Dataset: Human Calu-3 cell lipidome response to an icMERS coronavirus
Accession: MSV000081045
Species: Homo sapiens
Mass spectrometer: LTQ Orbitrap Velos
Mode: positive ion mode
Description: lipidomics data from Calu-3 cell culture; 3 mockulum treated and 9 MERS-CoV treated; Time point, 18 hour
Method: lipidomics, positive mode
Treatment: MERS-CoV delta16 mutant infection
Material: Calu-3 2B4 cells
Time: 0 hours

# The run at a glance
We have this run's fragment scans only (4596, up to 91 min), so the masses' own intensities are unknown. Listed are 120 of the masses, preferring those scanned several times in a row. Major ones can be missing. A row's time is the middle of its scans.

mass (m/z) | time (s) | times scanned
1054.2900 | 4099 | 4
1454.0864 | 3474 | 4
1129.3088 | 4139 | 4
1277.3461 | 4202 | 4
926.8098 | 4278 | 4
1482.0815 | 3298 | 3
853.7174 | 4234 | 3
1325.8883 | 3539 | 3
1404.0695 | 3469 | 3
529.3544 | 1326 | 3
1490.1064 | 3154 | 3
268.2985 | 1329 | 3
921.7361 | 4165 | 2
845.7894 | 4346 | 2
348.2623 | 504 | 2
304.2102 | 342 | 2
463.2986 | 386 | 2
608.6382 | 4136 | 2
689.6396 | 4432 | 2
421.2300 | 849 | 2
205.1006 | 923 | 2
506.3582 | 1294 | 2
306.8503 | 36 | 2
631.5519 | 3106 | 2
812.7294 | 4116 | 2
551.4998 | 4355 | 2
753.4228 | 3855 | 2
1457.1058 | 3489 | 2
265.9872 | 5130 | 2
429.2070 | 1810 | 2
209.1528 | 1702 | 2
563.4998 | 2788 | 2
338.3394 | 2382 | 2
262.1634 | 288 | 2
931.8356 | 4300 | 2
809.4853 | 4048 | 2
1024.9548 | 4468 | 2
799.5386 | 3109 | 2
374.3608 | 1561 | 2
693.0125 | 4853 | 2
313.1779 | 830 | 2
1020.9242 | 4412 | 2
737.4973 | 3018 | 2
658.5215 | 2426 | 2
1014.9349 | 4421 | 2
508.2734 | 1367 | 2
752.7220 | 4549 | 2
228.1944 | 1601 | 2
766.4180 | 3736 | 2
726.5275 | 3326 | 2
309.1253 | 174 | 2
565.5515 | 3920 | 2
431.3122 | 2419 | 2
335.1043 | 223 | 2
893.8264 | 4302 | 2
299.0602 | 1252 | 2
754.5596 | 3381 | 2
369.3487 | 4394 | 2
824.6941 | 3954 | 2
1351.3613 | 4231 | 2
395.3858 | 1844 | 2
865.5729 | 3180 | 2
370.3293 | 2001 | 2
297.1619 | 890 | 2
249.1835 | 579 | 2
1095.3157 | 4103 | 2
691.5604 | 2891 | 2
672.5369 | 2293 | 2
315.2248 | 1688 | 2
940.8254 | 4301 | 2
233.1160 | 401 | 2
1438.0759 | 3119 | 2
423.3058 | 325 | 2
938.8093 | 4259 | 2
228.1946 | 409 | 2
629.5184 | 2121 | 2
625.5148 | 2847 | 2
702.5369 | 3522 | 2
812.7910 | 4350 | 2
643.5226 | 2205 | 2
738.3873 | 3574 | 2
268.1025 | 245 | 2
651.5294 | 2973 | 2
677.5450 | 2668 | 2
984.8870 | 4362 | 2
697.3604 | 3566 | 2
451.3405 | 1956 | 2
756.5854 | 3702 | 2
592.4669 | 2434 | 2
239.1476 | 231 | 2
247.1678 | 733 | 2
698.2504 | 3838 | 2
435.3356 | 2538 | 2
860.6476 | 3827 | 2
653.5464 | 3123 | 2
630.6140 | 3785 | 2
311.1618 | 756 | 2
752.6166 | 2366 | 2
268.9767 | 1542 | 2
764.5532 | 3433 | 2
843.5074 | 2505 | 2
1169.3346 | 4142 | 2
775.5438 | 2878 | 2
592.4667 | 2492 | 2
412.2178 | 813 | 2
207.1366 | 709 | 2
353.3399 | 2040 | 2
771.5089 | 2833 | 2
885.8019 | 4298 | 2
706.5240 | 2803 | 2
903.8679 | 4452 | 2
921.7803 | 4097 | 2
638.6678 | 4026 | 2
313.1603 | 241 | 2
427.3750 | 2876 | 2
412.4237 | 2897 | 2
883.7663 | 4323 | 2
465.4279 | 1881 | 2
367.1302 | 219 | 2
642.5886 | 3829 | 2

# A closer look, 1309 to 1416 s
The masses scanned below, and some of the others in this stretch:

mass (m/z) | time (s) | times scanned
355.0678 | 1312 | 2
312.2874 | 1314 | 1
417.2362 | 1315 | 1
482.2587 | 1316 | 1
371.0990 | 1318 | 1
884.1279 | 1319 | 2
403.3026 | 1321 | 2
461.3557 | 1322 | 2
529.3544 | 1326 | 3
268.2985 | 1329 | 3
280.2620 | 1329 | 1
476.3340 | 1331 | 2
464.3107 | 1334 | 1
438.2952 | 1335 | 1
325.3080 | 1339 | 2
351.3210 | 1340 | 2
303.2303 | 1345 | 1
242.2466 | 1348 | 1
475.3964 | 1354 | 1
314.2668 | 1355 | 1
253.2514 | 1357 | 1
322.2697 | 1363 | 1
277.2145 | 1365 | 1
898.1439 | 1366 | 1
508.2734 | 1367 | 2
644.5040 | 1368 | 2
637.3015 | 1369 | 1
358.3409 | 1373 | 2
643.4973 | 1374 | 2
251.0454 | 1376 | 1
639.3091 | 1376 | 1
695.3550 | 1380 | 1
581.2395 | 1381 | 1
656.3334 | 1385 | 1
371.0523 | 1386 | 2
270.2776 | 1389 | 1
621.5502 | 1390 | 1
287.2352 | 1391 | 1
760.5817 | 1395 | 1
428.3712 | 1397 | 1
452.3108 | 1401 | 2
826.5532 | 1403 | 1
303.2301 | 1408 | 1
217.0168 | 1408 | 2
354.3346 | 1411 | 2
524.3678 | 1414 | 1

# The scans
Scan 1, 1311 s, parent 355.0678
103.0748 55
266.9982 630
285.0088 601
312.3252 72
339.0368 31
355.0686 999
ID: Reads as siloxane background ion. Confidence 0.95.

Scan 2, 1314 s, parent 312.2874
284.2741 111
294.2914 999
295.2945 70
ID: Best ion formula, uncertain: C19H38NO2+. Some main peaks are unassigned, so the spectrum may be mixed.

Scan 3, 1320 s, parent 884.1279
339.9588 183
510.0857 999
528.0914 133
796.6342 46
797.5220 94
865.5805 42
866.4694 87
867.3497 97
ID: Best ion formula, uncertain: C25H41N7O20P3S+. Confidence 0.59.

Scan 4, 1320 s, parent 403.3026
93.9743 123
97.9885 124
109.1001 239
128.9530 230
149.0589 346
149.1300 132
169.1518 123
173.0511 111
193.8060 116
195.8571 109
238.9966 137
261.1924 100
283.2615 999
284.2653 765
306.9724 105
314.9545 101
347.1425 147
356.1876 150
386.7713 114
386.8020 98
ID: Best ion formula, uncertain: C22H43O6+.

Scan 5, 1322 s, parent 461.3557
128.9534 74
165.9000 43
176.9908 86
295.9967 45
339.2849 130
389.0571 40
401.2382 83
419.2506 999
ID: Best ion formula, uncertain: C24H49N2O6+. Another ion of the same compound would help confirm this. Some main peaks are unassigned, so the spectrum may be mixed.

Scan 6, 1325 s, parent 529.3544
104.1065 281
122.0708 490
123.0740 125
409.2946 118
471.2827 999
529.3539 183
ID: Fragments with one fitting formula: 122.0708 C6H8N3+, 104.1065 C5H14NO+. Possible markers: 104.1065 (choline). No confident formula. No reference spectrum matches.

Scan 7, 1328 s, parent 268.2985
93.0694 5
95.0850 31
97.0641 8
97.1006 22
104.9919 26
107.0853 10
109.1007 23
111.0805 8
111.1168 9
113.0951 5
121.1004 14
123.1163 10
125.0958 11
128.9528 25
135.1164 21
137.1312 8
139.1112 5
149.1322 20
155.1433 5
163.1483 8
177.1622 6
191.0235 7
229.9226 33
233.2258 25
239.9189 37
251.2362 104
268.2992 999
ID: Best ion formula, uncertain: C18H38N+. This scan alone may not settle the call.

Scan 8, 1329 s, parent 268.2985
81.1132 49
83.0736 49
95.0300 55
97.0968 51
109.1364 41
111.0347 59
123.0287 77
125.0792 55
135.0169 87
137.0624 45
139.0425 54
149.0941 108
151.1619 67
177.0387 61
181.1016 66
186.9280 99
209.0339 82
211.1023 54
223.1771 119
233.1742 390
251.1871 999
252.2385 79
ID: Best ion formula, uncertain: C18H38N+. Some main peaks are unassigned, so the spectrum may be mixed.

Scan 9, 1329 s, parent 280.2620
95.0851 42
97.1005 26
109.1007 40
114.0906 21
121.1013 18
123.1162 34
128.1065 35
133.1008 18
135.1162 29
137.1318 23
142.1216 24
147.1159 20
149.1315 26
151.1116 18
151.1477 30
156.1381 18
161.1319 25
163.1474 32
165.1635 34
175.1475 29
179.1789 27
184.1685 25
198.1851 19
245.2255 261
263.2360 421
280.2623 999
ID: The ion is C18H34NO+. Confidence 1.00.
Peaks: 95.0851 = C7H11+ (loss of C11H23NO); 97.1005 = C7H13+ (loss of C11H21NO); 109.1007 = C8H13+ (loss of C10H21NO); 114.0906 = C6H12NO+ (loss of C12H22); 121.1013 = C9H13+ (loss of C9H21NO); 123.1162 = C9H15+ (loss of C9H19NO); 128.1065 = C7H14NO+ (loss of C11H20); 133.1008 = C10H13+; 135.1162 = C10H15+ (loss of C8H19NO); 137.1318 = C10H17+ (loss of C8H17NO); 142.1216 = C8H16NO+ (loss of C10H18); 147.1159 = C11H15+; 149.1315 = C11H17+ (loss of C7H17NO); 151.1116 = C10H15O+ (loss of C8H19N); 151.1477 = C11H19+ (loss of C7H15NO); 156.1381 = C9H18NO+ (loss of C9H16); 163.1474 = C12H19+ (loss of C6H15NO); 165.1635 = C12H21+ (loss of C6H13NO); 179.1789 = C13H23+ (loss of C5H11NO); 184.1685 = C11H22NO+ (loss of C7H12); 198.1851 = C12H24NO+ (loss of C6H10); 245.2255 = C18H29+ (loss of H2O + NH3); 263.2360 = C18H31O+ (loss of NH3); 280.2623 = C18H34NO+ precursor

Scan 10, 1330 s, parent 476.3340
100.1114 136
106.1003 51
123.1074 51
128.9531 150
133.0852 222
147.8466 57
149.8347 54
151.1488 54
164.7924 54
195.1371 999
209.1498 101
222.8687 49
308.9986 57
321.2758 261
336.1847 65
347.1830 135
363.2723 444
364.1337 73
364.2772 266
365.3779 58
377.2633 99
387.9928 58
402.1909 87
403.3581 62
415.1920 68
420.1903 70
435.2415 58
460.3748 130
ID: Best ion formula, uncertain: C28H46NO5+. This scan alone may not settle the call. Confidence 0.73.
Peaks: 195.1371 = C12H19O2+; 347.1830 = C20H27O5+ (loss of C8H19N)

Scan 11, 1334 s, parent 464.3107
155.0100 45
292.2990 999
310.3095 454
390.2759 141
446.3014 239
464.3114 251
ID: [M+H]+ of LPE O-18:2, C23H46NO6P. Confidence 0.95.
Peaks: 155.0100 = C3H8O5P+; 292.2990 = C20H38N+ (loss of C3H9O6P); 310.3095 = C20H40NO+ (loss of C3H7O5P); 390.2759 = C20H41NO4P+ (loss of C3H6O2); 446.3014 = C23H45NO5P+ (loss of H2O); 464.3114 = C23H47NO6P+ precursor

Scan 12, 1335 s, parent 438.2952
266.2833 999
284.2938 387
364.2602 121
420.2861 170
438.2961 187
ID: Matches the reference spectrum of LPE O-16:1: C21H44NO6P, ion [M+H]+. Double-bond position and branching are not determined.
Peaks: 266.2833 = C18H36N+ (loss of C3H9O6P); 284.2938 = C18H38NO+ (loss of C3H7O5P); 364.2602 = C18H39NO4P+ (loss of C3H6O2); 420.2861 = C21H43NO5P+ (loss of H2O); 438.2961 = C21H45NO6P+ precursor

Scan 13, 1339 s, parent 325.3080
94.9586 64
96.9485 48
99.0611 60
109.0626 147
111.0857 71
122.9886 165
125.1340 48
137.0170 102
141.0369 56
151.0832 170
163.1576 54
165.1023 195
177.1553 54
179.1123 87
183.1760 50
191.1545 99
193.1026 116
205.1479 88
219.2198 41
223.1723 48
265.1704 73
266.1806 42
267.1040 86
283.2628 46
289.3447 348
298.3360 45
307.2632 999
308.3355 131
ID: The ion is C21H41O2+. This scan alone may not settle the call. Some main peaks are unassigned, so the spectrum may be mixed.

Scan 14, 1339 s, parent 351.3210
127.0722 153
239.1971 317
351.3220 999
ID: Likely formula C19H38N6 ([M+H]+, ion C19H39N6+). Confidence 0.80.
Structure candidates for C19H38N6 [M+H]+, most likely first: CC(C)(C)CC(C)(C)Nc1nc(N)nc(NC(C)(C)CC(C)(C)C)n1 (in silico), p=18%; not listed, p=82%
Peaks: 239.1971 = C11H23N6+ (loss of C8H16); 351.3220 = C19H39N6+ precursor

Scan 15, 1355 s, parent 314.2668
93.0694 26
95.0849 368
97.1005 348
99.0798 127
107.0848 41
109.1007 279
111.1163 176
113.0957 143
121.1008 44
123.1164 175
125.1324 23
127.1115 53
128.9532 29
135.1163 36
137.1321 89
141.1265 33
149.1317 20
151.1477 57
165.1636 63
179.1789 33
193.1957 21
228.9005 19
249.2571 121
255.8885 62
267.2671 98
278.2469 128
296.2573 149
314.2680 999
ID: Likely formula C18H35NO3 ([M+H]+, ion C18H36NO3+). Confidence 0.82.
Peaks: 93.0694 = C7H9+; 95.0849 = C7H11+; 97.1005 = C7H13+; 99.0798 = C6H11O+; 107.0848 = C8H11+; 109.1007 = C8H13+; 111.1163 = C8H15+; 113.0957 = C7H13O+; 121.1008 = C9H13+; 123.1164 = C9H15+ (loss of C9H21NO3); 125.1324 = C9H17+ (loss of C9H19NO3); 127.1115 = C8H15O+ (loss of C10H21NO2); 135.1163 = C10H15+; 137.1321 = C10H17+ (loss of C8H19NO3); 141.1265 = C9H17O+ (loss of C9H19NO2); 149.1317 = C11H17+; 151.1477 = C11H19+ (loss of C7H17NO3); 165.1636 = C12H21+ (loss of C6H15NO3); 179.1789 = C13H23+ (loss of C5H13NO3); 278.2469 = C18H32NO+ (loss of 2 H2O); 296.2573 = C18H34NO2+ (loss of H2O); 314.2680 = C18H36NO3+ precursor

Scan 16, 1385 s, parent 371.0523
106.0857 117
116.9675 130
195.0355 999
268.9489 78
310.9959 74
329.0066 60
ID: Reads as metal adduct ion. Confidence 0.78.

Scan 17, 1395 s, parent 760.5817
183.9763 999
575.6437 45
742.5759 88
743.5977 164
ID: The ion is C42H83NO8P+. Confidence 0.94.

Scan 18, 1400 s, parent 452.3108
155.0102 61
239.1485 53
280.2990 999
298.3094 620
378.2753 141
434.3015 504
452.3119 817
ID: A weak lead: LPE O-17:1, C22H46NO6P, [M+H]+. Confidence 0.63.
Peaks: 155.0102 = C3H8O5P+; 280.2990 = C19H38N+ (loss of C3H9O6P); 298.3094 = C19H40NO+ (loss of C3H7O5P); 378.2753 = C19H41NO4P+ (loss of C3H6O2); 434.3015 = C22H45NO5P+ (loss of H2O); 452.3119 = C22H47NO6P+ precursor

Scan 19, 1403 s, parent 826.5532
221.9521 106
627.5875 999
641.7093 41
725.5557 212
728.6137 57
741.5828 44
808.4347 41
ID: Probably PS 37:1, C43H82NO10P, as [M+Na]+. Another ion of the same compound would help confirm this. Confidence 0.84.
Peaks: 627.5875 = C39H79O5+ (loss of C4H3NNaO5P)

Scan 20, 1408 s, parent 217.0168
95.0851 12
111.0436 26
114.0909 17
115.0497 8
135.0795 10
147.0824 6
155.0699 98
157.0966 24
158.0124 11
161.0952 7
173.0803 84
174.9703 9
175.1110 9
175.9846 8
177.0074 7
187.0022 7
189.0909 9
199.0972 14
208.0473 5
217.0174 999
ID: Fragments with one fitting formula: 111.0436 C6H7O2+. No confident formula. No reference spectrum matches.

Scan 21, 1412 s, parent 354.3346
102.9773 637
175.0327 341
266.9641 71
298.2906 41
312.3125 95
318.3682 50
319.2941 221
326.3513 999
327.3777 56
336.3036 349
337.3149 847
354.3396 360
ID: The ion is C22H44NO2+. This scan alone may not settle the call. Some main peaks are unassigned, so the spectrum may be mixed.

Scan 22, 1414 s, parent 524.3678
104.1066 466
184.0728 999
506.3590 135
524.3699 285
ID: LPC 18:0, C26H54NO7P, [M+H]+; lysophosphatidylcholine by its class-specific fragments.
Peaks: 104.1066 = C5H14NO+; 184.0728 = C5H15NO4P+; 506.3590 = C26H53NO6P+ (loss of H2O); 524.3699 = C26H55NO7P+ precursor

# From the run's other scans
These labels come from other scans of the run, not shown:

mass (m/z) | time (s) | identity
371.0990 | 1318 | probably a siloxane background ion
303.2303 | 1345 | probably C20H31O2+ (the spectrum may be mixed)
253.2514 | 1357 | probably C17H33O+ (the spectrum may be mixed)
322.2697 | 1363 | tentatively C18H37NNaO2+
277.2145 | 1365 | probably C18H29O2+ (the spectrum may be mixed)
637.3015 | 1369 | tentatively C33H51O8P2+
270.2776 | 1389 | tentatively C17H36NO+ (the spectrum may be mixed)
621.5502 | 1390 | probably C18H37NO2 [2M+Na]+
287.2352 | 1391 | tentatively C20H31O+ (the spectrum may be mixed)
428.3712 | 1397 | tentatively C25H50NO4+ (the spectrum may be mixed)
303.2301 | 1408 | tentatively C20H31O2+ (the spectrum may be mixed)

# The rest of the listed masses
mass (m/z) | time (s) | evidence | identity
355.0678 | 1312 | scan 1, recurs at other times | probably a siloxane background ion (perhaps background, or a peak's tail)
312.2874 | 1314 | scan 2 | tentatively C19H38NO2+ (the spectrum may be mixed)
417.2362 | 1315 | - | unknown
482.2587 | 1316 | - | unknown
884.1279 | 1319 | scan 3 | tentatively C25H41N7O20P3S+
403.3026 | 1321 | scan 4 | tentatively C22H43O6+
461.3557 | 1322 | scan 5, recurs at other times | tentatively C24H49N2O6+ (the spectrum may be mixed) (perhaps background, or a peak's tail)
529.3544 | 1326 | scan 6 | unknown
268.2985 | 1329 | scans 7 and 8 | tentatively C18H38N+
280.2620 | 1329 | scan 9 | C18H34NO+
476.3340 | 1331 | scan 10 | tentatively C28H46NO5+
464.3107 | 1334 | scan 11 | LPE O-18:2, C23H46NO6P [M+H]+
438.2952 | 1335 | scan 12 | putatively LPE O-16:1, C21H44NO6P [M+H]+
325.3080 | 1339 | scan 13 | probably C21H41O2+ (the spectrum may be mixed)
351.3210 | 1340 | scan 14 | probably C19H38N6 [M+H]+
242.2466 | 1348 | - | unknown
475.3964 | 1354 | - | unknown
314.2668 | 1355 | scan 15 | probably C18H35NO3 [M+H]+
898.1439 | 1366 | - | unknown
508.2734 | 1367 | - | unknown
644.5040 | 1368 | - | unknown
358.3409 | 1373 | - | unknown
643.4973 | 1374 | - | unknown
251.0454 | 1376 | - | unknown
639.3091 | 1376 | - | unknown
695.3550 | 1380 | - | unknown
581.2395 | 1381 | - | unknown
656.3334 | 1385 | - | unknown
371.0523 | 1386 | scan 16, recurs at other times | probably a metal adduct ion (perhaps background, or a peak's tail)
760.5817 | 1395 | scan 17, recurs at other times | C42H83NO8P+ (perhaps background, or a peak's tail)
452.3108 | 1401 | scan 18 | tentatively LPE O-17:1, C22H46NO6P [M+H]+
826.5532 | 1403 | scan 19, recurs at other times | likely PS 37:1, C43H82NO10P [M+Na]+ (perhaps background, or a peak's tail)
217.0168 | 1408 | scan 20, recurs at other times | unknown (perhaps background, or a peak's tail)
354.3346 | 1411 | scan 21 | probably C22H44NO2+ (the spectrum may be mixed)
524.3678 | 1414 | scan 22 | LPC 18:0, C26H54NO7P [M+H]+